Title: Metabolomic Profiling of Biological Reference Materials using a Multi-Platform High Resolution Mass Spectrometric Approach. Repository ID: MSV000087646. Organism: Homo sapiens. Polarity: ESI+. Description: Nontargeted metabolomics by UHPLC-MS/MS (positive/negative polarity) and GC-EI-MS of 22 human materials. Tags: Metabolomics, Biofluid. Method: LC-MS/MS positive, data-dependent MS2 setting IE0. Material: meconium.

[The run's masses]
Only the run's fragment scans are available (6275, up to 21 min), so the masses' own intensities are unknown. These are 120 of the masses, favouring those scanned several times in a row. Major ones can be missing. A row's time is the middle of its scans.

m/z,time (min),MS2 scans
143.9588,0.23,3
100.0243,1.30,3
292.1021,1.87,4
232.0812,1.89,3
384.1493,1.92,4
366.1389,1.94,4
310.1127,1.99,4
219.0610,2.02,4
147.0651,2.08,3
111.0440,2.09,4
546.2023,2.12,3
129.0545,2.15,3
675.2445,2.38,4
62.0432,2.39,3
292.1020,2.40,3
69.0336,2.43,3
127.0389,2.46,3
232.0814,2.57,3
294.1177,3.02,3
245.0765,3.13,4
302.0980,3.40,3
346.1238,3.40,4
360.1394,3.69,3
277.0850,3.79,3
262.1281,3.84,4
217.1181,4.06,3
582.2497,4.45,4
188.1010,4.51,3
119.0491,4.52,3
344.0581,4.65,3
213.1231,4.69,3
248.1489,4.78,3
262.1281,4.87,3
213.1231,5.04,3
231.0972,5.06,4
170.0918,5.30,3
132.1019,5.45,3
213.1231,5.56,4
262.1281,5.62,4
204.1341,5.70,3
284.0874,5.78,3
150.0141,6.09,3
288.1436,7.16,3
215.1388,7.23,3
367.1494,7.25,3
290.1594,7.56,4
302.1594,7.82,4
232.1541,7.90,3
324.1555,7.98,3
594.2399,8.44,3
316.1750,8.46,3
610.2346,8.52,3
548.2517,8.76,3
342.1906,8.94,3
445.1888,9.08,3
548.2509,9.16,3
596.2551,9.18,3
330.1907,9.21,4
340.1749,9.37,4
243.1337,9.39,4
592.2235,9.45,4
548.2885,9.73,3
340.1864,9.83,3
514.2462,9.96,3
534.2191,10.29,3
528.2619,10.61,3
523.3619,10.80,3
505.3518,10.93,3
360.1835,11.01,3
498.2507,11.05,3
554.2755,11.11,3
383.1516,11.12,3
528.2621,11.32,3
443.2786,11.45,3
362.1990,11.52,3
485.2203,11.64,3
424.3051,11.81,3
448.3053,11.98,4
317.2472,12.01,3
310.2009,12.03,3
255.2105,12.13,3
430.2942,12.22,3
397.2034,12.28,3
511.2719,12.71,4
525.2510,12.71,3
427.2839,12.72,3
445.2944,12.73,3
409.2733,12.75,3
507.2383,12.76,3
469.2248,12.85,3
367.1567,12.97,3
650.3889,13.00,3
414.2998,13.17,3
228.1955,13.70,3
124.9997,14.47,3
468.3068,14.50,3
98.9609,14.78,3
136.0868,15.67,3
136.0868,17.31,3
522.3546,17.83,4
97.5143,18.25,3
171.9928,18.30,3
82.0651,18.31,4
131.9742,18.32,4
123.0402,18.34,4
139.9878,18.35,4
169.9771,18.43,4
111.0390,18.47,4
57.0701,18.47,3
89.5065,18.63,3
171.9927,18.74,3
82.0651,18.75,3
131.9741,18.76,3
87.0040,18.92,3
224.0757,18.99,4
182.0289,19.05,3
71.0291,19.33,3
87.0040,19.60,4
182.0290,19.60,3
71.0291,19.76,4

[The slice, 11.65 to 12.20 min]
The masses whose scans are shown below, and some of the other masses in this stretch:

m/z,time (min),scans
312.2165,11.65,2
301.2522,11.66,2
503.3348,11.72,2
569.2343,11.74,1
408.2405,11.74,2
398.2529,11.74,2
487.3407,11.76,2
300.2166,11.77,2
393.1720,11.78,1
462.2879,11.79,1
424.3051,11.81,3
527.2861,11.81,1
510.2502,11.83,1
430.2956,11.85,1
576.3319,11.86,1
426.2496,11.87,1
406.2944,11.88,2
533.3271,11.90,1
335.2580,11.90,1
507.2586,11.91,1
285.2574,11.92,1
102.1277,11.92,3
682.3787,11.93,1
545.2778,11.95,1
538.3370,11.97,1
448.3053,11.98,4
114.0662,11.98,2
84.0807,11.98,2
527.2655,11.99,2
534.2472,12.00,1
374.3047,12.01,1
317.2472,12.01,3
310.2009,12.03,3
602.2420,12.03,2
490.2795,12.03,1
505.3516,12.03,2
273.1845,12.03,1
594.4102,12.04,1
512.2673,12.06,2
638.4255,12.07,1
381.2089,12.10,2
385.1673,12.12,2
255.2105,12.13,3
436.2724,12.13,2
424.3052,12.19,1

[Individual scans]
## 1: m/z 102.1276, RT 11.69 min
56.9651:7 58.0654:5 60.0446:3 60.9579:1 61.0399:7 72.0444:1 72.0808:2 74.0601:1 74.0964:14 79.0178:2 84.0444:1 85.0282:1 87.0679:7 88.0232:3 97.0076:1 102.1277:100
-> [M+H]+ of C6H15N, probably Triethylamine, CCN(CC)CC.

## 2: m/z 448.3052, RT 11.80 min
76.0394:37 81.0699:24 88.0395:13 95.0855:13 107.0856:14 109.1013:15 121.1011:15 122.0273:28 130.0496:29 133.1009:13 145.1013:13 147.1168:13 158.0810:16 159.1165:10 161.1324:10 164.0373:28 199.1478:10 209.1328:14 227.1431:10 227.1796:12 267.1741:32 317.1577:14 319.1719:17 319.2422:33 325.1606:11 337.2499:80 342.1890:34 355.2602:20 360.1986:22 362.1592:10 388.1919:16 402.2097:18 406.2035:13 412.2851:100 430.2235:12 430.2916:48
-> Composition C26H42NO5+; not identified further.

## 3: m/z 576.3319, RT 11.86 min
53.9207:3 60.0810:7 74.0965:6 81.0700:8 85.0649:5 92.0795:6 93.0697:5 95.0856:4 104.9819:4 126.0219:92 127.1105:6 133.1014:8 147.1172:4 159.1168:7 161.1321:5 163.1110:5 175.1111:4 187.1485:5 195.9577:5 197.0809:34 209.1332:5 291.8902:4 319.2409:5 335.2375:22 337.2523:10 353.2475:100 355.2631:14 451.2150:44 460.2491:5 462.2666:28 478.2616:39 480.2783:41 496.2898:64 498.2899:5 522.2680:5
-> Fragments with one fitting formula: 159.1168 C12H15+, 133.1014 C10H13+, 93.0697 C7H9+, 81.0700 C6H9+, 74.0965 C4H12N+, 60.0810 C3H10N+. No confident formula. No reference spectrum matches.

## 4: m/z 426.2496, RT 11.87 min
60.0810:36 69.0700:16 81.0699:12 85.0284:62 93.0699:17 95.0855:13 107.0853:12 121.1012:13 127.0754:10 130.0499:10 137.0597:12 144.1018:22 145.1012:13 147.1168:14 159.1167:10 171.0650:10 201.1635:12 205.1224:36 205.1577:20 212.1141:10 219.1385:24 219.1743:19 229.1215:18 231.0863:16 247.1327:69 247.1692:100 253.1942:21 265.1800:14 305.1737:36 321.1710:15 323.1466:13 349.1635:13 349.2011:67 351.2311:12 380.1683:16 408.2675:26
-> Fragments with one fitting formula: 159.1167 C12H15+, 147.1168 C11H15+, 145.1012 C11H13+, 144.1018 C7H14NO2+, 130.0499 C5H8NO3+, 127.0754 C7H11O2+, 121.1012 C9H13+, 107.0853 C8H11+, 95.0855 C7H11+, 93.0699 C7H9+, 85.0284 C4H5O2+, 81.0699 C6H9+, 69.0700 C5H9+, 60.0810 C3H10N+. Ranked ion formulas (unconfirmed): C22H36NO7+ 0.09. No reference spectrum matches.

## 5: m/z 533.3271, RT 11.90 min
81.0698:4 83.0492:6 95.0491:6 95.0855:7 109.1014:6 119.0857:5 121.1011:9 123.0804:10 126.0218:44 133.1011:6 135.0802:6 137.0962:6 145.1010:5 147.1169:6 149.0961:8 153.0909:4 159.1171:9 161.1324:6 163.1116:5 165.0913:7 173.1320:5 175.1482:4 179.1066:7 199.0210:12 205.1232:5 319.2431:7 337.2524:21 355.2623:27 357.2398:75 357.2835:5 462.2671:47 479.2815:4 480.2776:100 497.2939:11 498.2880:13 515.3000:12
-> Fragments with one fitting formula: 165.0913 C10H13O2+, 161.1324 C12H17+, 159.1171 C12H15+, 149.0961 C10H13O+, 147.1169 C11H15+, 145.1010 C11H13+, 137.0962 C9H13O+, 135.0802 C9H11O+, 133.1011 C10H13+, 123.0804 C8H11O+, 121.1011 C9H13+, 119.0857 C9H11+, 109.1014 C8H13+, 95.0855 C7H11+, 95.0491 C6H7O+, 83.0492 C5H7O+. Ranked ion formulas (unconfirmed): C26H49N2O7S+ 0.09. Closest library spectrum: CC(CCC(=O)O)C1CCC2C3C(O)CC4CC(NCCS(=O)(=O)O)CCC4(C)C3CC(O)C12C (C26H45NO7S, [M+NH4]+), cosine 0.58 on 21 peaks; too weak to name it. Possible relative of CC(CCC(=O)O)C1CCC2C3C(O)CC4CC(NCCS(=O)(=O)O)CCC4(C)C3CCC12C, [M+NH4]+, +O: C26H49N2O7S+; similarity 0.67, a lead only.

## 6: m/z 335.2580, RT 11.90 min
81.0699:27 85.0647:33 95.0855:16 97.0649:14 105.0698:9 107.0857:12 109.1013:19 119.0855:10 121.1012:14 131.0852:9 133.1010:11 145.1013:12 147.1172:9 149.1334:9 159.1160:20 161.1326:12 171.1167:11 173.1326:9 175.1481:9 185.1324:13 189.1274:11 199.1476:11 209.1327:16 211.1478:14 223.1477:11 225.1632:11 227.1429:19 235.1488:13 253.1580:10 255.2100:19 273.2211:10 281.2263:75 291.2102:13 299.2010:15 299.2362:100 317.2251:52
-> Likely formula C21H34O3 ([M+H]+, ion C21H35O3+). Confidence 0.74.
Chance of each structure for C21H34O3 [M+H]+:
- CC(=O)C1CCC2C3CC(O)C4CC(O)CCC4(C)C3CCC12C 13%
- 5alpha-pregnan-3alpha,11beta-diol-20-one, CC(=O)C1CCC2C3CCC4CC(O)CCC4(C)C3C(O)CC12C 11%
- 3alpha,12alpha-Dihydroxy-5beta-pregnan-20-one, CC(=O)C1CCC2C3CCC4CC(O)CCC4(C)C3CC(O)C12C 4%
- other 72%
Annotated peaks:
- 299.2362 C21H31O+ (2 H2O lost)
- 281.2263 C21H29+ (3 H2O lost)
- 273.2211 C19H29O+ (C2H6O2 lost)
- 255.2100 C19H27+
- 189.1274 C13H17O+
- 175.1481 C13H19+
- 173.1326 C13H17+
- 171.1167 C13H15+
- 161.1326 C12H17+
- 159.1160 C12H15+
- 149.1334 C11H17+
- 147.1172 C11H15+
- 145.1013 C11H13+
- 133.1010 C10H13+
- 131.0852 C10H11+
- 121.1012 C9H13+
- 119.0855 C9H11+
- 109.1013 C8H13+
- 107.0857 C8H11+
- 105.0698 C8H9+
- 97.0649 C6H9O+
- 95.0855 C7H11+
- 85.0647 C5H9O+
- 81.0699 C6H9+

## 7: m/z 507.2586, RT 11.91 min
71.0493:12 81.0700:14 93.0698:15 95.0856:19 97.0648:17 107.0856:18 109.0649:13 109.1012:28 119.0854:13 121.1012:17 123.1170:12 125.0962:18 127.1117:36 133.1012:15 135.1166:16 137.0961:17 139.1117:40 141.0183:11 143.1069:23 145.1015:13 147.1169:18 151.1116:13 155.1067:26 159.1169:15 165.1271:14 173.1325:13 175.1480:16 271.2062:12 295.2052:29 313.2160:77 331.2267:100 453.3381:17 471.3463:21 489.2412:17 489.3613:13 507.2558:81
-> Best ion formula, uncertain: C27H39O9+. Confidence 0.77.
Annotated peaks:
- 507.2558 C27H39O9+ precursor
- 331.2267 C21H31O3+
- 313.2160 C21H29O2+
- 295.2052 C21H27O+
- 271.2062 C19H27O+
- 175.1480 C13H19+
- 173.1325 C13H17+
- 165.1271 C11H17O+
- 159.1169 C12H15+
- 155.1067 C9H15O2+
- 151.1116 C10H15O+
- 147.1169 C11H15+
- 145.1015 C11H13+
- 143.1069 C8H15O2+
- 141.0183 C6H5O4+
- 139.1117 C9H15O+
- 137.0961 C9H13O+
- 135.1166 C10H15+
- 133.1012 C10H13+
- 127.1117 C8H15O+
- 125.0962 C8H13O+
- 123.1170 C9H15+
- 121.1012 C9H13+
- 119.0854 C9H11+
- 109.1012 C8H13+
- 109.0649 C7H9O+
- 107.0856 C8H11+
- 97.0648 C6H9O+
- 95.0856 C7H11+
- 93.0698 C7H9+
- 81.0700 C6H9+
- 71.0493 C4H7O+

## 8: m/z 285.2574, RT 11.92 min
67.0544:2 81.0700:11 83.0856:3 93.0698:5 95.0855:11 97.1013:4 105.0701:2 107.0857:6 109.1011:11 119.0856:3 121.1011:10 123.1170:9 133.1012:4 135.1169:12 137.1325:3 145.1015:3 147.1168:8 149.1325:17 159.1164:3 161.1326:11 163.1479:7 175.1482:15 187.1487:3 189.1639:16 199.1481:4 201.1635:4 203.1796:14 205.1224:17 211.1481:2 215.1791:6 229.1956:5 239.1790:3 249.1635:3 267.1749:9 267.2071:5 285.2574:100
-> Composition C21H33+; not identified further. Confidence 1.00.
Annotated peaks:
- 285.2574 C21H33+ precursor
- 229.1956 C17H25+ (C4H8 lost)
- 215.1791 C16H23+ (C5H10 lost)
- 203.1796 C15H23+ (C6H10 lost)
- 201.1635 C15H21+ (C6H12 lost)
- 199.1481 C15H19+ (C6H14 lost)
- 189.1639 C14H21+ (C7H12 lost)
- 187.1487 C14H19+ (C7H14 lost)
- 175.1482 C13H19+
- 163.1479 C12H19+
- 161.1326 C12H17+
- 159.1164 C12H15+
- 149.1325 C11H17+
- 147.1168 C11H15+
- 145.1015 C11H13+
- 137.1325 C10H17+
- 135.1169 C10H15+
- 133.1012 C10H13+
- 123.1170 C9H15+
- 121.1011 C9H13+
- 119.0856 C9H11+
- 109.1011 C8H13+
- 107.0857 C8H11+
- 105.0701 C8H9+
- 97.1013 C7H13+
- 95.0855 C7H11+
- 93.0698 C7H9+
- 83.0856 C6H11+
- 81.0700 C6H9+
- 67.0544 C5H7+

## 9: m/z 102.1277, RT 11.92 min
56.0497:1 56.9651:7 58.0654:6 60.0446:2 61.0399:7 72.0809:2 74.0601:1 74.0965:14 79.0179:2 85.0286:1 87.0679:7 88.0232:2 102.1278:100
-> [M+H]+ of C6H15N, probably Triethylamine, CCN(CC)CC.

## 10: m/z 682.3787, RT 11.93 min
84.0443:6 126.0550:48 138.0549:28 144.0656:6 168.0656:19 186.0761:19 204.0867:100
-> Best ion formula, uncertain: C35H56NO12+. Confidence 0.71.
Annotated peaks:
- 204.0867 C8H14NO5+
- 186.0761 C8H12NO4+
- 168.0656 C8H10NO3+
- 144.0656 C6H10NO3+
- 138.0549 C7H8NO2+
- 126.0550 C6H8NO2+
- 84.0443 C4H6NO+

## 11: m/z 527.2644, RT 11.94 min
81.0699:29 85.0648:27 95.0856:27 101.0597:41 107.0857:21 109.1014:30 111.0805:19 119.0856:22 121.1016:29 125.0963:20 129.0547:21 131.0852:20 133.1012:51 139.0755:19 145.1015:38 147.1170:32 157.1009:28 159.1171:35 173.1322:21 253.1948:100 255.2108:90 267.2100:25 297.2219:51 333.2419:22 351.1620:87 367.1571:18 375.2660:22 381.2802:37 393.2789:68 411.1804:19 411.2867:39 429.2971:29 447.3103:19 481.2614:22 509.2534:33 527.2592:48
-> Best ion formula, uncertain: C30H39O8+. Confidence 0.78.
Annotated peaks:
- 527.2592 C30H39O8+ precursor
- 509.2534 C30H37O7+ (H2O lost)
- 411.1804 C24H27O6+
- 393.2789 C27H37O2+
- 381.2802 C26H37O2+
- 333.2419 C21H33O3+
- 297.2219 C21H29O+
- 267.2100 C20H27+
- 255.2108 C19H27+
- 253.1948 C19H25+
- 173.1322 C13H17+
- 159.1171 C12H15+
- 157.1009 C12H13+
- 147.1170 C11H15+
- 145.1015 C11H13+
- 139.0755 C8H11O2+
- 133.1012 C10H13+
- 131.0852 C10H11+
- 129.0547 C6H9O3+
- 125.0963 C8H13O+
- 121.1016 C9H13+
- 119.0856 C9H11+
- 111.0805 C7H11O+
- 109.1014 C8H13+
- 107.0857 C8H11+
- 101.0597 C5H9O2+
- 95.0856 C7H11+
- 85.0648 C5H9O+
- 81.0699 C6H9+

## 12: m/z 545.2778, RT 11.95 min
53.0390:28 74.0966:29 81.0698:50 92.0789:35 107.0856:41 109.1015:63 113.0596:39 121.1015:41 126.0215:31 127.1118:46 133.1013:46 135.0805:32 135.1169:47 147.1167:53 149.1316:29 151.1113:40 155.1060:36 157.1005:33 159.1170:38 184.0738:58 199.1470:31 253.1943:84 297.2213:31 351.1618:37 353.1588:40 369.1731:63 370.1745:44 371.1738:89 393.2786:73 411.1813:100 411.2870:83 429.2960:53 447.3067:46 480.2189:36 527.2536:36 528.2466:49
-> Fragments with one fitting formula: 159.1170 C12H15+, 157.1005 C12H13+, 147.1167 C11H15+, 135.1169 C10H15+, 135.0805 C9H11O+, 133.1013 C10H13+, 127.1118 C8H15O+, 121.1015 C9H13+, 113.0596 C6H9O2+, 109.1015 C8H13+, 107.0856 C8H11+, 81.0698 C6H9+, 74.0966 C4H12N+, 53.0390 C4H5+. No confident formula. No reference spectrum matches.

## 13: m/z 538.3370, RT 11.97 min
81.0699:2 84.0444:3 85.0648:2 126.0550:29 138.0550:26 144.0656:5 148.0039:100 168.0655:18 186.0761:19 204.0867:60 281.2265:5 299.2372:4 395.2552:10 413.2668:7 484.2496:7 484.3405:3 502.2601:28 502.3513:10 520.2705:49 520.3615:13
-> Likely formula C29H47NO8 ([M+H]+, ion C29H48NO8+).

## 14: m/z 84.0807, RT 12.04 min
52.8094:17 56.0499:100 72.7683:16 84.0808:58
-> Composition C5H10N+; not identified further. This scan alone may not settle the call. Confidence 0.97.
Annotated peaks:
- 84.0808 C5H10N+ precursor
- 56.0499 C3H6N+ (C2H4 lost)

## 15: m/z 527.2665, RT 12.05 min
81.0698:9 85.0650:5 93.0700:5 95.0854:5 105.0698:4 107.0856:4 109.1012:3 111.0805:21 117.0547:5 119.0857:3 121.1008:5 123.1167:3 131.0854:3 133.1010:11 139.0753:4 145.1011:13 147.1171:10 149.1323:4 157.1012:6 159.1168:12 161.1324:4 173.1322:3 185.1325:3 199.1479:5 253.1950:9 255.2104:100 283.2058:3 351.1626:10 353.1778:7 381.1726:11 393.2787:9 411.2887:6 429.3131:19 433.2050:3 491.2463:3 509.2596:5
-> Ranked ion formulas (unconfirmed): C29H40N2O5P+ 0.53; C30H40ClN2O4+ 0.13. If right, neutral C29H39N2O5P, [M+H]+. Assuming C29H40N2O5P+: peaks explained: 393.2787 C27H37O2+, 255.2104 C19H27+, 253.1950 C19H25+, 199.1479 C15H19+, 159.1168 C12H15+, 157.1012 C12H13+, 147.1171 C11H15+, 145.1011 C11H13+, 133.1010 C10H13+, 121.1008 C9H13+, 111.0805 C7H11O+, 107.0856 C8H11+, 95.0854 C7H11+, 93.0700 C7H9+, 85.0650 C5H9O+, 81.0698 C6H9+. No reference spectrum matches.

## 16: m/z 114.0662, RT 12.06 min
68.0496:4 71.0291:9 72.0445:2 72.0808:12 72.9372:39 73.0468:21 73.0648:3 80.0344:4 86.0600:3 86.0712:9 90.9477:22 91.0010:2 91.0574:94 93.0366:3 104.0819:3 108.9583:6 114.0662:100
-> Best ion formula, uncertain: C4H8N3O+. This spectrum alone may not be enough to confirm it. Much of the strong signal is not assigned to this ion.

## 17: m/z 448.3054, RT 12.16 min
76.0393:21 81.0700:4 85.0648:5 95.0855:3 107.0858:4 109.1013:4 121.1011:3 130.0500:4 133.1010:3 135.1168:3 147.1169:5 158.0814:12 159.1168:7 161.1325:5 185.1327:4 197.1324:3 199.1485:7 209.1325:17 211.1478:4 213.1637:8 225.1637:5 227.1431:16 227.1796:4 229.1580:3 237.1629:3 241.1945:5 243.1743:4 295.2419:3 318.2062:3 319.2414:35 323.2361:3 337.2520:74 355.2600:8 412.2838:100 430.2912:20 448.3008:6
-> C26H43NO6, seen as [M+H-H2O]+. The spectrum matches glycocholic acid, CC(CCC(=O)NCC(=O)O)C1CCC2C3C(O)CC4CC(O)CCC4(C)C3CC(O)C12C (MSI level 2).
Annotated peaks:
- 448.3008 C26H42NO5+ precursor
- 412.2838 C26H38NO3+ (2 H2O lost)
- 337.2520 C24H33O+
- 319.2414 C24H31+
- 295.2419 C22H31+
- 241.1945 C18H25+
- 237.1629 C18H21+
- 229.1580 C16H21O+
- 227.1796 C17H23+
- 227.1431 C16H19O+
- 225.1637 C17H21+
- 213.1637 C16H21+
- 211.1478 C16H19+
- 209.1325 C16H17+
- 199.1485 C15H19+
- 197.1324 C15H17+
- 185.1327 C14H17+
- 161.1325 C12H17+
- 159.1168 C12H15+
- 158.0814 C7H12NO3+ (piece *C(C)CCC(=O)NCC(=O)O)
- 147.1169 C11H15+
- 135.1168 C10H15+
- 133.1010 C10H13+
- 121.1011 C9H13+
- 109.1013 C8H13+
- 107.0858 C8H11+
- 95.0855 C7H11+
- 85.0648 C5H9O+
- 81.0700 C6H9+
- 76.0393 C2H6NO2+

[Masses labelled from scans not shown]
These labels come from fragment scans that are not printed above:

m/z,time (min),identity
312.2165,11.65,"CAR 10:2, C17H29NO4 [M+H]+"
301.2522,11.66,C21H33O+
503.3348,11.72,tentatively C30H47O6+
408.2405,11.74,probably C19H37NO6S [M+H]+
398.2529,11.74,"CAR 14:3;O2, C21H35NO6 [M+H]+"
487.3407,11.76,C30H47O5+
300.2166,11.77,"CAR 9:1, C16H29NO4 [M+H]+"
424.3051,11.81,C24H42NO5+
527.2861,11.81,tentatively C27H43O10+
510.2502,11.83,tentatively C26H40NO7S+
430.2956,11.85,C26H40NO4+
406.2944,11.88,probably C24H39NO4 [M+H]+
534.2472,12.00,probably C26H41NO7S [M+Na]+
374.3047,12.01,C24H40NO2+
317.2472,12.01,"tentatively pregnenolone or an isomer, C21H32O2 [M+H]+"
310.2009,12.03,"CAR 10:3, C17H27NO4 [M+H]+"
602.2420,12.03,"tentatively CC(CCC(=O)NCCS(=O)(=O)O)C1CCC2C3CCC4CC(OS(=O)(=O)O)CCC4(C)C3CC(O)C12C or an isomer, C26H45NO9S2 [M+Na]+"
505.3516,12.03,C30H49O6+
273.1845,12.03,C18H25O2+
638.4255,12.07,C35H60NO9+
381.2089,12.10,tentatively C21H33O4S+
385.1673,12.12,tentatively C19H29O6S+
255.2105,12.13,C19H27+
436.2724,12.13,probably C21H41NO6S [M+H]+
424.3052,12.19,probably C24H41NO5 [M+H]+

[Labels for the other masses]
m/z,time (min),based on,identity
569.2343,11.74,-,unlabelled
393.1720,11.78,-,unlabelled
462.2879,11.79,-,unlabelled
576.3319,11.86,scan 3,unlabelled
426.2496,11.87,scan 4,unlabelled
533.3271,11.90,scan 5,unlabelled
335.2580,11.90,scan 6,probably C21H34O3 [M+H]+
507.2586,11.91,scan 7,tentatively C27H39O9+
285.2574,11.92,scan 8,C21H33+
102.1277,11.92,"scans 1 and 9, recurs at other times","likely Triethylamine, C6H15N [M+H]+, usually a lab contaminant (perhaps background, or a peak's tail)"
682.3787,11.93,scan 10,tentatively C35H56NO12+
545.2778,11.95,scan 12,unlabelled
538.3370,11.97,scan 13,probably C29H47NO8 [M+H]+
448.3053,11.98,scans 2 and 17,"putatively glycocholic acid, C26H43NO6 [M+H-H2O]+"
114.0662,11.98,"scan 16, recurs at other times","tentatively C4H8N3O+ (the spectrum may be mixed) (perhaps background, or a peak's tail)"
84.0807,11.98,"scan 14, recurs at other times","probably C5H10N+ (perhaps background, or a peak's tail)"
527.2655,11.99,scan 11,tentatively C30H39O8+
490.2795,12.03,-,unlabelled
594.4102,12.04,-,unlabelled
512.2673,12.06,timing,probably [M+H]+ of the molecule that gives 534.2472 (C26H41NO7S)

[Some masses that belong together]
- At 12.00 min, 2 masses probably come from one molecule, C26H41NO7S: 534.2472 [M+Na]+ and 512.2673 [M+H]+.